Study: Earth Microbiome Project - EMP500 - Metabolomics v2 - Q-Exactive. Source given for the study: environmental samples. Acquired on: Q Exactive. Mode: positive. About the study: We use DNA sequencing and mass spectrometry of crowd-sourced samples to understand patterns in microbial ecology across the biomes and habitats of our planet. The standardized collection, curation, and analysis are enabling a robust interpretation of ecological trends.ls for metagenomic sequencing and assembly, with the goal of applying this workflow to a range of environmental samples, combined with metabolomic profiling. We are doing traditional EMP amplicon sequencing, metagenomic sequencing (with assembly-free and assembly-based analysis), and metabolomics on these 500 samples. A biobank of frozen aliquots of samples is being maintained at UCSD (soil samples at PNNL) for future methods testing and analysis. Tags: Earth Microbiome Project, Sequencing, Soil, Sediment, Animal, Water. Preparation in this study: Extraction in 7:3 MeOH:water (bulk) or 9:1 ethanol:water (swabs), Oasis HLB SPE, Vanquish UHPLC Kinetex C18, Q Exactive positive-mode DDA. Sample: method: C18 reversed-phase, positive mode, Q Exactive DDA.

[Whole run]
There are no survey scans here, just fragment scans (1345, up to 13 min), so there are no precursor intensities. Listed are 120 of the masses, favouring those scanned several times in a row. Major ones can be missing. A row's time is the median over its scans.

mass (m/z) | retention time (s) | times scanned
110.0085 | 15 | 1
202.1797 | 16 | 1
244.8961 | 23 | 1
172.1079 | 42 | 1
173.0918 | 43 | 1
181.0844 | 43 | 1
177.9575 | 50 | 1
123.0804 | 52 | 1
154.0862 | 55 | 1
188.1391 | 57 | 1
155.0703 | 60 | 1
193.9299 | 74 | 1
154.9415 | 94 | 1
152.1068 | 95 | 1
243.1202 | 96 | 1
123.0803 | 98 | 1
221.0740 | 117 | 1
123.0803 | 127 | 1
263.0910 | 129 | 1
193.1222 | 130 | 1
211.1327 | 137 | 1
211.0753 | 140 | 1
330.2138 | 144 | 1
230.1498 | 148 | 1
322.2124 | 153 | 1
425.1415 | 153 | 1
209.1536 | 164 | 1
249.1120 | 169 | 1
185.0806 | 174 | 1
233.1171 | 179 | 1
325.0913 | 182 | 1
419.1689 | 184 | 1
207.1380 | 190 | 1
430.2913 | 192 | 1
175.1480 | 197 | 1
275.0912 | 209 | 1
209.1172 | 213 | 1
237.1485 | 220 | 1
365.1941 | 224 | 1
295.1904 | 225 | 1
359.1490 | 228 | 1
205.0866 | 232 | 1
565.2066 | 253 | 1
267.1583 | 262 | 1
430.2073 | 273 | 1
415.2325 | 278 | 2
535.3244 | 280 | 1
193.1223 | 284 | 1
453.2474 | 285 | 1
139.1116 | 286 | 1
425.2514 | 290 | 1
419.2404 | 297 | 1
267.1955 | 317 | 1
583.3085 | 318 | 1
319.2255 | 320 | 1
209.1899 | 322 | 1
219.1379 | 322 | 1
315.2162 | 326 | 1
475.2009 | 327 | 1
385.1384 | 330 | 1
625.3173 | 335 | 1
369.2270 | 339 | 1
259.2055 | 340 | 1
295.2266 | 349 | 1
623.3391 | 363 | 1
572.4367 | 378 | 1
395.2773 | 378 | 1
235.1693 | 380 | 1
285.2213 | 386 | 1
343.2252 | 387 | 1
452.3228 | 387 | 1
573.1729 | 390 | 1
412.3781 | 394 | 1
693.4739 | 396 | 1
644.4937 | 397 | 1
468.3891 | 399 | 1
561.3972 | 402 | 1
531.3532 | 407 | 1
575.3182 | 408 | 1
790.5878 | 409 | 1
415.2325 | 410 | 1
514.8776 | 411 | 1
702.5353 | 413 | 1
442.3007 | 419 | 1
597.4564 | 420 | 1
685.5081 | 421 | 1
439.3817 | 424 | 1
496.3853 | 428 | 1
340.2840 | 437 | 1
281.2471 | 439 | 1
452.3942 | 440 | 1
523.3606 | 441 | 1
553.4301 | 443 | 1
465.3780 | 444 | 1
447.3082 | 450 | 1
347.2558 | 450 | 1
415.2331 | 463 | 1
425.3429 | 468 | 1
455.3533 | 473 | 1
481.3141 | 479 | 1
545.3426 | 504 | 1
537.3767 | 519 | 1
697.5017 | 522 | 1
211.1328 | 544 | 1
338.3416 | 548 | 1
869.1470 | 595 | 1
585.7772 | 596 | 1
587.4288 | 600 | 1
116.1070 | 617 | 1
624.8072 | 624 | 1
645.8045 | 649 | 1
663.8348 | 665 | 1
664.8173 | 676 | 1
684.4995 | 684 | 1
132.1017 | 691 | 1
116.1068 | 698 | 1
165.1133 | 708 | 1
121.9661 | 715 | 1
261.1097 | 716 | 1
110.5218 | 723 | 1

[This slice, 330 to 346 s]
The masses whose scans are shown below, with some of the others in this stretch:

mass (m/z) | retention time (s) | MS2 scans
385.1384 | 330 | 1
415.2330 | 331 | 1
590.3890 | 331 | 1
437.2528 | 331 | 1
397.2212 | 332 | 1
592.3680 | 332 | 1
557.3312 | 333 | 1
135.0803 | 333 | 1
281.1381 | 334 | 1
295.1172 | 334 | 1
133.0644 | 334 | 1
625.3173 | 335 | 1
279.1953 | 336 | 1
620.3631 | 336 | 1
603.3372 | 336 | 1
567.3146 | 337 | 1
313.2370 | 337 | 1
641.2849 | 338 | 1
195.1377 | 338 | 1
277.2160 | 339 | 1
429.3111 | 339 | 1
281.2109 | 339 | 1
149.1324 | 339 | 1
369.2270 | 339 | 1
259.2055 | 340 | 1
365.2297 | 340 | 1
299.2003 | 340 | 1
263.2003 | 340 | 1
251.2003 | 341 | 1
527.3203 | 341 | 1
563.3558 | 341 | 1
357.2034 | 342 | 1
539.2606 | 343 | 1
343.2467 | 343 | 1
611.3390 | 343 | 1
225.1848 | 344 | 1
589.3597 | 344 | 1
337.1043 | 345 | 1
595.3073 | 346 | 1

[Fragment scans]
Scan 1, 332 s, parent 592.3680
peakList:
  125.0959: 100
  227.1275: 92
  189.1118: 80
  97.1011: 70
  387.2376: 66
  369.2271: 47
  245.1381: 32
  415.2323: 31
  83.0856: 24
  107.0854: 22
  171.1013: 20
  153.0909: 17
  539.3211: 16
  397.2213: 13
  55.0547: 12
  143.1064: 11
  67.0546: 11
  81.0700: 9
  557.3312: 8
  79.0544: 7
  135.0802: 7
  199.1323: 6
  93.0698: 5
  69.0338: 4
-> Ion C29H54NO11+, likely [M+NH4]+ of C29H50O11; structure open. (p = 1.00).
Assigned peaks:
557.3312: C29H49O10+ (loss of H2O + NH3)
539.3211: C29H47O9+ (loss of 2 H2O + NH3)
415.2323: C21H35O8+ (loss of C8H19NO3)
387.2376: C20H35O7+
369.2271: C20H33O6+
245.1381: C12H21O5+
227.1275: C12H19O4+
199.1323: C11H19O3+
189.1118: C9H17O4+
171.1013: C9H15O3+
153.0909: C9H13O2+
143.1064: C8H15O2+
135.0802: C9H11O+
125.0959: C8H13O+
107.0854: C8H11+
97.1011: C7H13+
93.0698: C7H9+
83.0856: C6H11+
81.0700: C6H9+
79.0544: C6H7+
69.0338: C4H5O+
67.0546: C5H7+
55.0547: C4H7+

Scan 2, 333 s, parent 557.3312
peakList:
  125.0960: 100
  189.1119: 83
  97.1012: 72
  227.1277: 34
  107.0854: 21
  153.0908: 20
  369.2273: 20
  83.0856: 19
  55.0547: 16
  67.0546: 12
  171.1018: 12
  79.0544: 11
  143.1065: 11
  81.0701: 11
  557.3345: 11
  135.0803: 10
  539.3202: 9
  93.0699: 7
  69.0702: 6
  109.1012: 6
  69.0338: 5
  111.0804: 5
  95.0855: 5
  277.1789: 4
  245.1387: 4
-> Appears at about the same time as scan 1, and the two masses fit one molecule, C29H50O11, as [M+NH4]+ there and [M+H-H2O]+ here. So this ion is probably C29H49O10+.
Assigned peaks:
557.3345: C29H49O10+ (precursor)
539.3202: C29H47O9+ (loss of H2O)
369.2273: C20H33O6+ (loss of C9H16O4)
277.1789: C17H25O3+
245.1387: C12H21O5+
227.1277: C12H19O4+
189.1119: C9H17O4+
171.1018: C9H15O3+
153.0908: C9H13O2+
143.1065: C8H15O2+
135.0803: C9H11O+
125.0960: C8H13O+
111.0804: C7H11O+
109.1012: C8H13+
107.0854: C8H11+
97.1012: C7H13+
95.0855: C7H11+
93.0699: C7H9+
83.0856: C6H11+
81.0701: C6H9+
79.0544: C6H7+
69.0702: C5H9+
69.0338: C4H5O+
67.0546: C5H7+
55.0547: C4H7+

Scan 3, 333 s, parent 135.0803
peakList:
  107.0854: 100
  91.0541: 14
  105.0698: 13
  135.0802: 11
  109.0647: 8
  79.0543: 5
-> Composition C9H11O+; not identified further. (p = 1.00).
Assigned peaks:
135.0802: C9H11O+ (precursor)
109.0647: C7H9O+ (loss of C2H2)
107.0854: C8H11+ (loss of CO)
105.0698: C8H9+ (loss of CH2O)
91.0541: C7H7+ (loss of C2H4O)
79.0543: C6H7+ (loss of C3H4O)

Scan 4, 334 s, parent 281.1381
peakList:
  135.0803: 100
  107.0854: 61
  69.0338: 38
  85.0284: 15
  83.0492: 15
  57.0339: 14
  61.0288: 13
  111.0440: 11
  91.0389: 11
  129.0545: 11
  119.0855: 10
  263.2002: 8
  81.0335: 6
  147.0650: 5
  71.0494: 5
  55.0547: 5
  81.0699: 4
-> Composition C15H21O5+; not identified further. (p = 1.00).
Candidates for C15H22O6 [M+H-H2O]+, with the chance of each:
Cc1ccc(C2OC(CO)C(O)C(C(O)CO)O2)cc1C 27%
Cc1ccc(C2OCC(O)C(C(O)C(O)CO)O2)cc1C 9%
Cc1ccc(C2OCC(O)C(C(O)C(O)CO)O2)c(C)c1 7%
none of these 57%
Assigned peaks:
147.0650: C6H11O4+ (loss of C9H10O)
135.0803: C9H11O+ (loss of C6H10O4)
129.0545: C6H9O3+ (loss of C9H12O2)
119.0855: C9H11+ (loss of C6H10O5)
111.0440: C6H7O2+ (loss of C9H14O3)
107.0854: C8H11+ (loss of C7H10O5)
91.0389: C3H7O3+ (loss of C12H14O2)
85.0284: C4H5O2+ (loss of C11H16O3)
83.0492: C5H7O+ (loss of C10H14O4)
81.0699: C6H9+
81.0335: C5H5O+
71.0494: C4H7O+
69.0338: C4H5O+
61.0288: C2H5O2+
57.0339: C3H5O+
55.0547: C4H7+

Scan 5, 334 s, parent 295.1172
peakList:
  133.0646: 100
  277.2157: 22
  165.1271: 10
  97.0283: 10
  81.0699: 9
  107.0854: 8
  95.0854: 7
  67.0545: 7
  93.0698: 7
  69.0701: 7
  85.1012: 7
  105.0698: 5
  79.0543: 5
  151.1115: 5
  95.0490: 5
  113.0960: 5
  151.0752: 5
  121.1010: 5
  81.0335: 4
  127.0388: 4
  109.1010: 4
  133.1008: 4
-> Composition C15H19O6+; not identified further. (p = 0.95).
Assigned peaks:
165.1271: C11H17O+ (loss of C4H2O5)
151.1115: C10H15O+ (loss of C5H4O5)
151.0752: C9H11O2+ (loss of C6H8O4)
133.1008: C10H13+ (loss of C5H6O6)
133.0646: C9H9O+ (loss of C6H10O5)
127.0388: C6H7O3+ (loss of C9H12O3)
121.1010: C9H13+ (loss of C6H6O6)
113.0960: C7H13O+ (loss of C8H6O5)
109.1010: C8H13+ (loss of C7H6O6)
107.0854: C8H11+ (loss of C7H8O6)
105.0698: C8H9+ (loss of C7H10O6)
97.0283: C5H5O2+ (loss of C10H14O4)
95.0854: C7H11+
95.0490: C6H7O+
93.0698: C7H9+
85.1012: C6H13+
81.0699: C6H9+
81.0335: C5H5O+
79.0543: C6H7+
69.0701: C5H9+
67.0545: C5H7+

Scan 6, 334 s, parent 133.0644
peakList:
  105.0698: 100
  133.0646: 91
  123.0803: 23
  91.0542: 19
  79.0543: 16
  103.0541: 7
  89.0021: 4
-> Composition C9H9O+; not identified further. (p = 1.00).
Assigned peaks:
133.0646: C9H9O+ (precursor)
105.0698: C8H9+ (loss of CO)
103.0541: C8H7+ (loss of CH2O)
91.0542: C7H7+ (loss of C2H2O)
79.0543: C6H7+ (loss of C3H2O)

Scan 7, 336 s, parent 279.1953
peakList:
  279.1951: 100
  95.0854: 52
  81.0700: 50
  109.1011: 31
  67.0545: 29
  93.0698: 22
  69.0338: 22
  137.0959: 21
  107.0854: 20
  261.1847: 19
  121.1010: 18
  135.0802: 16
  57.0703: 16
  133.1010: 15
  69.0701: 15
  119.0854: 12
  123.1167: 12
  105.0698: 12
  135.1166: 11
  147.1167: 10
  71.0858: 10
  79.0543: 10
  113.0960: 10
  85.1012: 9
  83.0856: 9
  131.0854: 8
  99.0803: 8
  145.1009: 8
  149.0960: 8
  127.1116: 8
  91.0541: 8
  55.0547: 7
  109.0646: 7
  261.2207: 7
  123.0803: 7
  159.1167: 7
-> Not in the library, but it fragments like FA 18:3;O offset by -16.0313 = -CH4. That gives C17H26O3 ([M+H]+). Treat the relationship as a lead only.
Assigned peaks:
279.1951: C17H27O3+ (precursor)
261.1847: C17H25O2+ (loss of H2O)
159.1167: C12H15+ (loss of C5H12O3)
149.0960: C10H13O+ (loss of C7H14O2)
147.1167: C11H15+ (loss of C6H12O3)
145.1009: C11H13+ (loss of C6H14O3)
137.0959: C9H13O+ (loss of C8H14O2)
135.1166: C10H15+ (loss of C7H12O3)
135.0802: C9H11O+ (loss of C8H16O2)
133.1010: C10H13+ (loss of C7H14O3)
131.0854: C10H11+ (loss of C7H16O3)
123.1167: C9H15+ (loss of C8H12O3)
123.0803: C8H11O+ (loss of C9H16O2)
121.1010: C9H13+ (loss of C8H14O3)
119.0854: C9H11+ (loss of C8H16O3)
113.0960: C7H13O+ (loss of C10H14O2)
109.1011: C8H13+ (loss of C9H14O3)
109.0646: C7H9O+ (loss of C10H18O2)
107.0854: C8H11+ (loss of C9H16O3)
105.0698: C8H9+ (loss of C9H18O3)
99.0803: C6H11O+ (loss of C11H16O2)
95.0854: C7H11+ (loss of C10H16O3)
93.0698: C7H9+ (loss of C10H18O3)
91.0541: C7H7+ (loss of C10H20O3)
85.1012: C6H13+ (loss of C11H14O3)
83.0856: C6H11+ (loss of C11H16O3)
81.0700: C6H9+ (loss of C11H18O3)
79.0543: C6H7+
71.0858: C5H11+
69.0701: C5H9+
67.0545: C5H7+
57.0703: C4H9+
55.0547: C4H7+

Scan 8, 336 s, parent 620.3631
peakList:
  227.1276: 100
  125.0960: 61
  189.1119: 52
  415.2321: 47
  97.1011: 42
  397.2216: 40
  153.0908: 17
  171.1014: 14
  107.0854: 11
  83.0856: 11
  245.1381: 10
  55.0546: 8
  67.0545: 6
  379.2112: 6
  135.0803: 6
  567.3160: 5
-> Ion formula probably C30H54NO12+.
Assigned peaks:
567.3160: C30H47O10+ (loss of 2 H2O + NH3)
415.2321: C21H35O8+
397.2216: C21H33O7+
245.1381: C12H21O5+
227.1276: C12H19O4+
189.1119: C9H17O4+
171.1014: C9H15O3+
153.0908: C9H13O2+
135.0803: C9H11O+
125.0960: C8H13O+
107.0854: C8H11+
97.1011: C7H13+
83.0856: C6H11+
67.0545: C5H7+
55.0546: C4H7+

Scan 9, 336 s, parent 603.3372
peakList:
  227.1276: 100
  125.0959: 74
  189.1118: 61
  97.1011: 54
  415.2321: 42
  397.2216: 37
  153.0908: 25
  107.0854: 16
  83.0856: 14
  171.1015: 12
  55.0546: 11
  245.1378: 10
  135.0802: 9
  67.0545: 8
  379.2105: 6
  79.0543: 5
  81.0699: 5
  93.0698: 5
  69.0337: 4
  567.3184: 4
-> Composition C30H51O12+; not identified further. (p = 0.97).
Assigned peaks:
415.2321: C21H35O8+ (loss of C9H16O4)
397.2216: C21H33O7+
379.2105: C21H31O6+
245.1378: C12H21O5+
227.1276: C12H19O4+
189.1118: C9H17O4+
171.1015: C9H15O3+
153.0908: C9H13O2+
135.0802: C9H11O+
125.0959: C8H13O+
107.0854: C8H11+
97.1011: C7H13+
93.0698: C7H9+
83.0856: C6H11+
81.0699: C6H9+
79.0543: C6H7+
69.0337: C4H5O+
67.0545: C5H7+
55.0546: C4H7+

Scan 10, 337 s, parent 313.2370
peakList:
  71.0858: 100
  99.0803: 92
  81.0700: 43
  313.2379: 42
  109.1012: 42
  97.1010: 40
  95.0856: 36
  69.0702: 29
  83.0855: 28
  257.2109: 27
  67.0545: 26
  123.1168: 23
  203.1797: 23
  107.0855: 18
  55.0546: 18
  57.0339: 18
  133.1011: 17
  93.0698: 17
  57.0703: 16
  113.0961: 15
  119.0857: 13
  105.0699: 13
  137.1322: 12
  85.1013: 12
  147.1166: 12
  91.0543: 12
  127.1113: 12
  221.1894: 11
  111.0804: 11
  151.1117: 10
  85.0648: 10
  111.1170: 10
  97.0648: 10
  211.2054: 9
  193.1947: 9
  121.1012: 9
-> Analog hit: MG 16:1 | [M+H-H2O]+ | delta +1.9793 | +O -CH2. Ion formula C18H33O4+. Treat the relationship as a lead only.
Assigned peaks:
313.2379: C18H33O4+ (precursor)
221.1894: C15H25O+ (loss of C3H8O3)
151.1117: C10H15O+ (loss of C8H18O3)
137.1322: C10H17+ (loss of C8H16O4)
127.1113: C8H15O+ (loss of C10H18O3)
123.1168: C9H15+ (loss of C9H18O4)
121.1012: C9H13+ (loss of C9H20O4)
119.0857: C9H11+
113.0961: C7H13O+
111.1170: C8H15+
111.0804: C7H11O+
109.1012: C8H13+
107.0855: C8H11+
105.0699: C8H9+
99.0803: C6H11O+
97.1010: C7H13+
97.0648: C6H9O+
95.0856: C7H11+
93.0698: C7H9+
85.1013: C6H13+
85.0648: C5H9O+
83.0855: C6H11+
81.0700: C6H9+
71.0858: C5H11+
69.0702: C5H9+
67.0545: C5H7+
57.0703: C4H9+
57.0339: C3H5O+
55.0546: C4H7+

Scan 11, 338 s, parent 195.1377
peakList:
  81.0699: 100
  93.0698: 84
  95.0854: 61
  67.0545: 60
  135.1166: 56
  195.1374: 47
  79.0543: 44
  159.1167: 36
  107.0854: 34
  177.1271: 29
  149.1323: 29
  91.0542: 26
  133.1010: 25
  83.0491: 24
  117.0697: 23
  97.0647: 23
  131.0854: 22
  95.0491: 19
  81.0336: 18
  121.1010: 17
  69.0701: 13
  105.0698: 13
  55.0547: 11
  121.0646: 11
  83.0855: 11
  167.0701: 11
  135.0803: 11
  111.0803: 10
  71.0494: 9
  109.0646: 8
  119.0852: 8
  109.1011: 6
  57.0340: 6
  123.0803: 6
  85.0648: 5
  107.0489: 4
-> Composition C12H19O2+; not identified further. (p = 1.00).
Assigned peaks:
195.1374: C12H19O2+ (precursor)
177.1271: C12H17O+ (loss of H2O)
159.1167: C12H15+ (loss of 2 H2O)
149.1323: C11H17+ (loss of CH2O2)
135.1166: C10H15+ (loss of C2H4O2)
135.0803: C9H11O+ (loss of C3H8O)
133.1010: C10H13+ (loss of C2H6O2)
131.0854: C10H11+
123.0803: C8H11O+ (loss of C4H8O)
121.1010: C9H13+ (loss of C3H6O2)
121.0646: C8H9O+ (loss of C4H10O)
119.0852: C9H11+ (loss of C3H8O2)
117.0697: C9H9+
111.0803: C7H11O+ (loss of C5H8O)
109.1011: C8H13+ (loss of C4H6O2)
109.0646: C7H9O+ (loss of C5H10O)
107.0854: C8H11+ (loss of C4H8O2)
107.0489: C7H7O+ (loss of C5H12O)
105.0698: C8H9+ (loss of C4H10O2)
97.0647: C6H9O+ (loss of C6H10O)
95.0854: C7H11+ (loss of C5H8O2)
95.0491: C6H7O+ (loss of C6H12O)
93.0698: C7H9+ (loss of C5H10O2)
91.0542: C7H7+ (loss of C5H12O2)
85.0648: C5H9O+ (loss of C7H10O)
83.0855: C6H11+ (loss of C6H8O2)
83.0491: C5H7O+ (loss of C7H12O)
81.0699: C6H9+ (loss of C6H10O2)
81.0336: C5H5O+ (loss of C7H14O)
79.0543: C6H7+ (loss of C6H12O2)
71.0494: C4H7O+ (loss of C8H12O)
69.0701: C5H9+ (loss of C7H10O2)
67.0545: C5H7+ (loss of C7H12O2)
57.0340: C3H5O+ (loss of C9H14O)
55.0547: C4H7+ (loss of C8H12O2)

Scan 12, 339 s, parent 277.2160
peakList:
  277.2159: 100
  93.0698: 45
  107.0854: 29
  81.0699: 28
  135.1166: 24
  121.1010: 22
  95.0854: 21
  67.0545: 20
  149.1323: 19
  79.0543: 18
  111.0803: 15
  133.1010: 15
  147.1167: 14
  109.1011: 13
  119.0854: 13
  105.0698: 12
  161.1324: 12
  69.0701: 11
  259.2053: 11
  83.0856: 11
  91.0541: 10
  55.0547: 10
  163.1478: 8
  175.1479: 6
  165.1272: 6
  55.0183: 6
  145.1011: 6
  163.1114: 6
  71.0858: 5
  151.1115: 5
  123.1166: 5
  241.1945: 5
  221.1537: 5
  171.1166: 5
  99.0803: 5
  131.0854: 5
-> Composition C18H29O2+; not identified further. (p = 1.00).
Assigned peaks:
277.2159: C18H29O2+ (precursor)
259.2053: C18H27O+ (loss of H2O)
241.1945: C18H25+ (loss of 2 H2O)
221.1537: C14H21O2+ (loss of C4H8)
175.1479: C13H19+ (loss of C5H10O2)
165.1272: C11H17O+ (loss of C7H12O)
163.1478: C12H19+ (loss of C6H10O2)
163.1114: C11H15O+ (loss of C7H14O)
161.1324: C12H17+ (loss of C6H12O2)
151.1115: C10H15O+ (loss of C8H14O)
149.1323: C11H17+ (loss of C7H12O2)
147.1167: C11H15+ (loss of C7H14O2)
145.1011: C11H13+ (loss of C7H16O2)
135.1166: C10H15+ (loss of C8H14O2)
133.1010: C10H13+ (loss of C8H16O2)
131.0854: C10H11+ (loss of C8H18O2)
123.1166: C9H15+ (loss of C9H14O2)
121.1010: C9H13+ (loss of C9H16O2)
119.0854: C9H11+ (loss of C9H18O2)
111.0803: C7H11O+ (loss of C11H18O)
109.1011: C8H13+ (loss of C10H16O2)
107.0854: C8H11+ (loss of C10H18O2)
105.0698: C8H9+ (loss of C10H20O2)
99.0803: C6H11O+ (loss of C12H18O)
95.0854: C7H11+ (loss of C11H18O2)
93.0698: C7H9+ (loss of C11H20O2)
91.0541: C7H7+ (loss of C11H22O2)
83.0856: C6H11+ (loss of C12H18O2)
81.0699: C6H9+ (loss of C12H20O2)
79.0543: C6H7+ (loss of C12H22O2)
71.0858: C5H11+
69.0701: C5H9+
67.0545: C5H7+
55.0547: C4H7+
55.0183: C3H3O+

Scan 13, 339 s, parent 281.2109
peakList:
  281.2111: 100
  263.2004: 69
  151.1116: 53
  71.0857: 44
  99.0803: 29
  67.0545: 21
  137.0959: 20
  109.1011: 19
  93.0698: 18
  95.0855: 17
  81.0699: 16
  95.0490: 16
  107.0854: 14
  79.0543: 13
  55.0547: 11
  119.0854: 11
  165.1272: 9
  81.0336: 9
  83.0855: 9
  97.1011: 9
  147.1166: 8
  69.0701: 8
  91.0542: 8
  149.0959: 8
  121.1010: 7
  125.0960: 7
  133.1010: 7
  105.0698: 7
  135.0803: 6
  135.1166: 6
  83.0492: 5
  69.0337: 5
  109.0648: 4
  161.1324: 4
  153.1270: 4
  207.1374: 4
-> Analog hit: FA 18:3;O2 | [M+H-H2O]+ | delta -12.0000 | -C. Ion formula C17H29O3+. The formula is firmer than the structure.
Assigned peaks:
281.2111: C17H29O3+ (precursor)
263.2004: C17H27O2+ (loss of H2O)
165.1272: C11H17O+ (loss of C6H12O2)
151.1116: C10H15O+ (loss of C7H14O2)
149.0959: C10H13O+ (loss of C7H16O2)
147.1166: C11H15+ (loss of C6H14O3)
137.0959: C9H13O+ (loss of C8H16O2)
135.1166: C10H15+ (loss of C7H14O3)
135.0803: C9H11O+ (loss of C8H18O2)
133.1010: C10H13+ (loss of C7H16O3)
125.0960: C8H13O+ (loss of C9H16O2)
121.1010: C9H13+ (loss of C8H16O3)
119.0854: C9H11+ (loss of C8H18O3)
109.1011: C8H13+ (loss of C9H16O3)
109.0648: C7H9O+ (loss of C10H20O2)
107.0854: C8H11+ (loss of C9H18O3)
105.0698: C8H9+ (loss of C9H20O3)
99.0803: C6H11O+ (loss of C11H18O2)
97.1011: C7H13+ (loss of C10H16O3)
95.0855: C7H11+ (loss of C10H18O3)
95.0490: C6H7O+ (loss of C11H22O2)
93.0698: C7H9+ (loss of C10H20O3)
91.0542: C7H7+ (loss of C10H22O3)
83.0855: C6H11+ (loss of C11H18O3)
83.0492: C5H7O+ (loss of C12H22O2)
81.0699: C6H9+
81.0336: C5H5O+
79.0543: C6H7+
71.0857: C5H11+
69.0701: C5H9+
69.0337: C4H5O+
67.0545: C5H7+
55.0547: C4H7+

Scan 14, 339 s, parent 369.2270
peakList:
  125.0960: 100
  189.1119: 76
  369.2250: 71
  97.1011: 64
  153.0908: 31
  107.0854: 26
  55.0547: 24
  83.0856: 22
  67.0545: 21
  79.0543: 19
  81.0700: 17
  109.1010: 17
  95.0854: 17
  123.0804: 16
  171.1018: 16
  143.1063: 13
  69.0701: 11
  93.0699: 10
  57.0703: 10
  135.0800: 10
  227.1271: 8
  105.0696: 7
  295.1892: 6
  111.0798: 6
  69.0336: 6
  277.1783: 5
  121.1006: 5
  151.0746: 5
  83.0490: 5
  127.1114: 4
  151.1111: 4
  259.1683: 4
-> Composition C20H33O6+; not identified further. (p = 0.98).
Assigned peaks:
369.2250: C20H33O6+ (precursor)
259.1683: C17H23O2+
227.1271: C12H19O4+ (loss of C8H14O2)
189.1119: C9H17O4+ (loss of C11H16O2)
171.1018: C9H15O3+ (loss of C11H18O3)
153.0908: C9H13O2+
151.1111: C10H15O+
151.0746: C9H11O2+
143.1063: C8H15O2+
135.0800: C9H11O+
127.1114: C8H15O+
125.0960: C8H13O+
123.0804: C8H11O+
121.1006: C9H13+
111.0798: C7H11O+
109.1010: C8H13+
107.0854: C8H11+
105.0696: C8H9+
97.1011: C7H13+
95.0854: C7H11+
93.0699: C7H9+
83.0856: C6H11+
83.0490: C5H7O+
81.0700: C6H9+
79.0543: C6H7+
69.0701: C5H9+
69.0336: C4H5O+
67.0545: C5H7+
57.0703: C4H9+
55.0547: C4H7+

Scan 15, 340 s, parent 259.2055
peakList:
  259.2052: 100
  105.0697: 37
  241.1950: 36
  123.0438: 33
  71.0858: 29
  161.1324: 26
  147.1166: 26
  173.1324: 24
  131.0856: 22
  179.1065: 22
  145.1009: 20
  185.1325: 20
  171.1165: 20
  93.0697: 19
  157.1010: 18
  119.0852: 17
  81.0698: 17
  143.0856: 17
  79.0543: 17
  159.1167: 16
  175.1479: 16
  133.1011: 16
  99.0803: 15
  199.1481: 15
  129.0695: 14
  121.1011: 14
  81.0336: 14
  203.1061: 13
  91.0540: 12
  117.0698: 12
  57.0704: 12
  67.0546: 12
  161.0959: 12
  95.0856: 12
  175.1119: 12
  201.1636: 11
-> Composition C18H27O+; not identified further. (p = 1.00).
Assigned peaks:
259.2052: C18H27O+ (precursor)
241.1950: C18H25+ (loss of H2O)
201.1636: C15H21+ (loss of C3H6O)
199.1481: C15H19+ (loss of C3H8O)
185.1325: C14H17+ (loss of C4H10O)
175.1479: C13H19+ (loss of C5H8O)
175.1119: C12H15O+ (loss of C6H12)
173.1324: C13H17+ (loss of C5H10O)
171.1165: C13H15+ (loss of C5H12O)
161.1324: C12H17+ (loss of C6H10O)
161.0959: C11H13O+ (loss of C7H14)
159.1167: C12H15+ (loss of C6H12O)
157.1010: C12H13+ (loss of C6H14O)
147.1166: C11H15+ (loss of C7H12O)
145.1009: C11H13+ (loss of C7H14O)
143.0856: C11H11+ (loss of C7H16O)
133.1011: C10H13+ (loss of C8H14O)
131.0856: C10H11+ (loss of C8H16O)
129.0695: C10H9+ (loss of C8H18O)
121.1011: C9H13+ (loss of C9H14O)
119.0852: C9H11+ (loss of C9H16O)
117.0698: C9H9+ (loss of C9H18O)
105.0697: C8H9+ (loss of C10H18O)
99.0803: C6H11O+ (loss of C12H16)
95.0856: C7H11+ (loss of C11H16O)
93.0697: C7H9+ (loss of C11H18O)
91.0540: C7H7+ (loss of C11H20O)
81.0698: C6H9+ (loss of C12H18O)
81.0336: C5H5O+ (loss of C13H22)
79.0543: C6H7+ (loss of C12H20O)
71.0858: C5H11+ (loss of C13H16O)
67.0546: C5H7+ (loss of C13H20O)
57.0704: C4H9+

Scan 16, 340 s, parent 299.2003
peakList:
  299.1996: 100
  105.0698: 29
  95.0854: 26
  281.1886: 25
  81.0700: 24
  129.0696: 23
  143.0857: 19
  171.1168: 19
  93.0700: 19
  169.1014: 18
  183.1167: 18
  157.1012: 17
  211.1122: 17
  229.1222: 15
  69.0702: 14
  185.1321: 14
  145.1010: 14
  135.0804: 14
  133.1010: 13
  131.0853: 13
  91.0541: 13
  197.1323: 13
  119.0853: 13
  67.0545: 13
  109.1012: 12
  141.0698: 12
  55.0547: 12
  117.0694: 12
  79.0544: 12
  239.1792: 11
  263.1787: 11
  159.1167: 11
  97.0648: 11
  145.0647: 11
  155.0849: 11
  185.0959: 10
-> Composition C20H27O2+; not identified further. (p = 1.00).
Candidates, with the chance of each:
15-deoxy-PGJ2, CCCCCC=CC=C1C(=O)C=CC1CC=CCCCC(=O)O as [M+H-H2O]+ 17%
Prostaglandin J2, CCCCCC(O)C=CC1C(=O)C=CC1CC=CCCCC(=O)O as [M+H-2H2O]+ 5%
none of these 78%
Assigned peaks:
299.1996: C20H27O2+ (precursor)
263.1787: C20H23+ (loss of 2 H2O)
239.1792: C18H23+ (loss of C2H4O2)
229.1222: C15H17O2+ (loss of C5H10)
211.1122: C15H15O+ (loss of C5H12O)
197.1323: C15H17+ (loss of C5H10O2)
185.1321: C14H17+ (loss of C6H10O2)
185.0959: C13H13O+ (loss of C7H14O)
183.1167: C14H15+ (loss of C6H12O2)
171.1168: C13H15+ (loss of C7H12O2)
169.1014: C13H13+ (loss of C7H14O2)
159.1167: C12H15+ (loss of C8H12O2)
157.1012: C12H13+ (loss of C8H14O2)
155.0849: C12H11+ (loss of C8H16O2)
145.1010: C11H13+ (loss of C9H14O2)
145.0647: C10H9O+ (loss of C10H18O)
143.0857: C11H11+ (loss of C9H16O2)
141.0698: C11H9+ (loss of C9H18O2)
135.0804: C9H11O+ (loss of C11H16O)
133.1010: C10H13+ (loss of C10H14O2)
131.0853: C10H11+ (loss of C10H16O2)
129.0696: C10H9+ (loss of C10H18O2)
119.0853: C9H11+ (loss of C11H16O2)
117.0694: C9H9+ (loss of C11H18O2)
109.1012: C8H13+ (loss of C12H14O2)
105.0698: C8H9+ (loss of C12H18O2)
97.0648: C6H9O+
95.0854: C7H11+
93.0700: C7H9+
91.0541: C7H7+
81.0700: C6H9+
79.0544: C6H7+
69.0702: C5H9+
67.0545: C5H7+
55.0547: C4H7+

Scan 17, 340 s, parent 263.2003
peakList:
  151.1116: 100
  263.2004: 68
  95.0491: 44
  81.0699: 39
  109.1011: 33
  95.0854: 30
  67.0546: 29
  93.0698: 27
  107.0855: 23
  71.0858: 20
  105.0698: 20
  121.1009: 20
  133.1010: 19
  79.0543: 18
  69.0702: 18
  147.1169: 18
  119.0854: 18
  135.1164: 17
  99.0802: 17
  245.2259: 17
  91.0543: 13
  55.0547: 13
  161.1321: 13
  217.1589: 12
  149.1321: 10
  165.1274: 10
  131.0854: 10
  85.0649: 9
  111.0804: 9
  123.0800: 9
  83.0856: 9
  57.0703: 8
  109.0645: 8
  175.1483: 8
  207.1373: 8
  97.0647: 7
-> Composition C17H27O2+; not identified further. (p = 1.00).
Assigned peaks:
263.2004: C17H27O2+ (precursor)
217.1589: C15H21O+ (loss of C2H6O)
207.1373: C13H19O2+ (loss of C4H8)
175.1483: C13H19+ (loss of C4H8O2)
165.1274: C11H17O+ (loss of C6H10O)
161.1321: C12H17+ (loss of C5H10O2)
151.1116: C10H15O+ (loss of C7H12O)
149.1321: C11H17+ (loss of C6H10O2)
147.1169: C11H15+ (loss of C6H12O2)
135.1164: C10H15+ (loss of C7H12O2)
133.1010: C10H13+ (loss of C7H14O2)
131.0854: C10H11+ (loss of C7H16O2)
123.0800: C8H11O+ (loss of C9H16O)
121.1009: C9H13+ (loss of C8H14O2)
119.0854: C9H11+ (loss of C8H16O2)
111.0804: C7H11O+ (loss of C10H16O)
109.1011: C8H13+ (loss of C9H14O2)
109.0645: C7H9O+ (loss of C10H18O)
107.0855: C8H11+ (loss of C9H16O2)
105.0698: C8H9+ (loss of C9H18O2)
99.0802: C6H11O+ (loss of C11H16O)
97.0647: C6H9O+ (loss of C11H18O)
95.0854: C7H11+ (loss of C10H16O2)
95.0491: C6H7O+ (loss of C11H20O)
93.0698: C7H9+ (loss of C10H18O2)
91.0543: C7H7+ (loss of C10H20O2)
85.0649: C5H9O+ (loss of C12H18O)
83.0856: C6H11+ (loss of C11H16O2)
81.0699: C6H9+ (loss of C11H18O2)
79.0543: C6H7+ (loss of C11H20O2)
71.0858: C5H11+ (loss of C12H16O2)
69.0702: C5H9+ (loss of C12H18O2)
67.0546: C5H7+ (loss of C12H20O2)
57.0703: C4H9+
55.0547: C4H7+

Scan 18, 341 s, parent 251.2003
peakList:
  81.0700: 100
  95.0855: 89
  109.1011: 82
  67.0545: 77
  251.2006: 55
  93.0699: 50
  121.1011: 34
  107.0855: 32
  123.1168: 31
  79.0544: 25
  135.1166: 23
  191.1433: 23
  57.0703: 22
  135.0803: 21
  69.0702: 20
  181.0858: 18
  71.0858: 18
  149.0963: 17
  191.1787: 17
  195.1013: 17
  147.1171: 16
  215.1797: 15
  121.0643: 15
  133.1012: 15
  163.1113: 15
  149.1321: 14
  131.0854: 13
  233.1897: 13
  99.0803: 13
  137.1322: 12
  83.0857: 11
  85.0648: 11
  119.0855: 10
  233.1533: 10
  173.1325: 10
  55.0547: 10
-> Composition C16H27O2+; not identified further. (p = 1.00). Class: Fatty Acyls.
Assigned peaks:
251.2006: C16H27O2+ (precursor)
233.1897: C16H25O+ (loss of H2O)
215.1797: C16H23+ (loss of 2 H2O)
191.1787: C14H23+ (loss of C2H4O2)
191.1433: C13H19O+ (loss of C3H8O)
173.1325: C13H17+
163.1113: C11H15O+ (loss of C5H12O)
149.1321: C11H17+ (loss of C5H10O2)
149.0963: C10H13O+ (loss of C6H14O)
147.1171: C11H15+ (loss of C5H12O2)
137.1322: C10H17+ (loss of C6H10O2)
135.1166: C10H15+ (loss of C6H12O2)
135.0803: C9H11O+ (loss of C7H16O)
133.1012: C10H13+ (loss of C6H14O2)
131.0854: C10H11+
123.1168: C9H15+ (loss of C7H12O2)
121.1011: C9H13+ (loss of C7H14O2)
121.0643: C8H9O+ (loss of C8H18O)
119.0855: C9H11+ (loss of C7H16O2)
109.1011: C8H13+ (loss of C8H14O2)
107.0855: C8H11+ (loss of C8H16O2)
99.0803: C6H11O+ (loss of C10H16O)
95.0855: C7H11+ (loss of C9H16O2)
93.0699: C7H9+ (loss of C9H18O2)
85.0648: C5H9O+ (loss of C11H18O)
83.0857: C6H11+ (loss of C10H16O2)
81.0700: C6H9+ (loss of C10H18O2)
79.0544: C6H7+ (loss of C10H20O2)
71.0858: C5H11+ (loss of C11H16O2)
69.0702: C5H9+ (loss of C11H18O2)
67.0545: C5H7+ (loss of C11H20O2)
57.0703: C4H9+ (loss of C12H18O2)
55.0547: C4H7+ (loss of C12H20O2)

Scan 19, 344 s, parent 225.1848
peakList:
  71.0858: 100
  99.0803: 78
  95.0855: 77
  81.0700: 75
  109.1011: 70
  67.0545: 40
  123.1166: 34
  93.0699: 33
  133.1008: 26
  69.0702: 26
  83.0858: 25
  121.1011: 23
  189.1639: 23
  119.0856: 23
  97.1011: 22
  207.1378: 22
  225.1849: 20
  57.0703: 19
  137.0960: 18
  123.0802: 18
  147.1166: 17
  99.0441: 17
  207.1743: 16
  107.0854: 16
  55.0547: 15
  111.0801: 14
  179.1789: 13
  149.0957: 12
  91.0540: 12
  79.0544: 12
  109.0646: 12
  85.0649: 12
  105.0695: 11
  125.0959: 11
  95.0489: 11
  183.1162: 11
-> Composition C14H25O2+; not identified further. (p = 0.99).
Assigned peaks:
225.1849: C14H25O2+ (precursor)
207.1743: C14H23O+ (loss of H2O)
189.1639: C14H21+ (loss of 2 H2O)
179.1789: C13H23+ (loss of CH2O2)
147.1166: C11H15+
137.0960: C9H13O+ (loss of C5H12O)
125.0959: C8H13O+ (loss of C6H12O)
123.1166: C9H15+ (loss of C5H10O2)
123.0802: C8H11O+ (loss of C6H14O)
121.1011: C9H13+ (loss of C5H12O2)
119.0856: C9H11+
111.0801: C7H11O+ (loss of C7H14O)
109.1011: C8H13+ (loss of C6H12O2)
109.0646: C7H9O+ (loss of C7H16O)
107.0854: C8H11+ (loss of C6H14O2)
105.0695: C8H9+
99.0803: C6H11O+ (loss of C8H14O)
99.0441: C5H7O2+ (loss of C9H18)
97.1011: C7H13+ (loss of C7H12O2)
95.0855: C7H11+ (loss of C7H14O2)
95.0489: C6H7O+ (loss of C8H18O)
93.0699: C7H9+ (loss of C7H16O2)
91.0540: C7H7+
85.0649: C5H9O+ (loss of C9H16O)
83.0858: C6H11+ (loss of C8H14O2)
81.0700: C6H9+ (loss of C8H16O2)
79.0544: C6H7+ (loss of C8H18O2)
71.0858: C5H11+ (loss of C9H14O2)
69.0702: C5H9+ (loss of C9H16O2)
67.0545: C5H7+ (loss of C9H18O2)
57.0703: C4H9+ (loss of C10H16O2)
55.0547: C4H7+ (loss of C10H18O2)

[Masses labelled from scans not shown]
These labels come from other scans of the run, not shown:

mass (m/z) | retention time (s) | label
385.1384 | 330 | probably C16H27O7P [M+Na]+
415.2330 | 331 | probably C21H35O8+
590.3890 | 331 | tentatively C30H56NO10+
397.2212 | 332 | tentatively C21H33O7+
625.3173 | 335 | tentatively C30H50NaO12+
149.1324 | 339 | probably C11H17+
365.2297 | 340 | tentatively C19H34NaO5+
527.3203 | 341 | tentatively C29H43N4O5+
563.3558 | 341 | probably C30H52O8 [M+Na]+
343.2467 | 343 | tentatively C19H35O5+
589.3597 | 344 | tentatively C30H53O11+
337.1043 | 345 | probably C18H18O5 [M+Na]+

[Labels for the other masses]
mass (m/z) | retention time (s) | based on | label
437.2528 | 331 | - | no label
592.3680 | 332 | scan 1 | probably C29H50O11 [M+NH4]+
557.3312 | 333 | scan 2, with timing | probably [M+H-H2O]+ of the molecule that gives 592.3680 (C29H50O11)
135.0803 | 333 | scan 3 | C9H11O+
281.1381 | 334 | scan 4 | C15H21O5+
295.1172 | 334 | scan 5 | C15H19O6+
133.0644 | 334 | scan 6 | C9H9O+
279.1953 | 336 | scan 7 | probably C17H26O3 [M+H]+
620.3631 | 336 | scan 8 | tentatively C30H54NO12+
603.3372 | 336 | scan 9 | C30H51O12+
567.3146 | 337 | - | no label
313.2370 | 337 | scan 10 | C18H33O4+
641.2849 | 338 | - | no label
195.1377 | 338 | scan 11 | C12H19O2+
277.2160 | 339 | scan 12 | C18H29O2+
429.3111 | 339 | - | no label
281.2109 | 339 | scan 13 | C17H29O3+
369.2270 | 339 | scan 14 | C20H33O6+
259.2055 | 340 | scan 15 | C18H27O+
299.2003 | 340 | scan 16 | C20H27O2+
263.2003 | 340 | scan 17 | C17H27O2+
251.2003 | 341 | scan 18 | C16H27O2+
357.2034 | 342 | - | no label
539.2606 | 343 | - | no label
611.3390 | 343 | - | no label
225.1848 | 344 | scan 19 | C14H25O2+
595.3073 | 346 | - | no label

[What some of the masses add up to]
- At 332 s, 2 masses probably come from one molecule, C29H50O11: 592.3680 [M+NH4]+ and 557.3312 [M+H-H2O]+.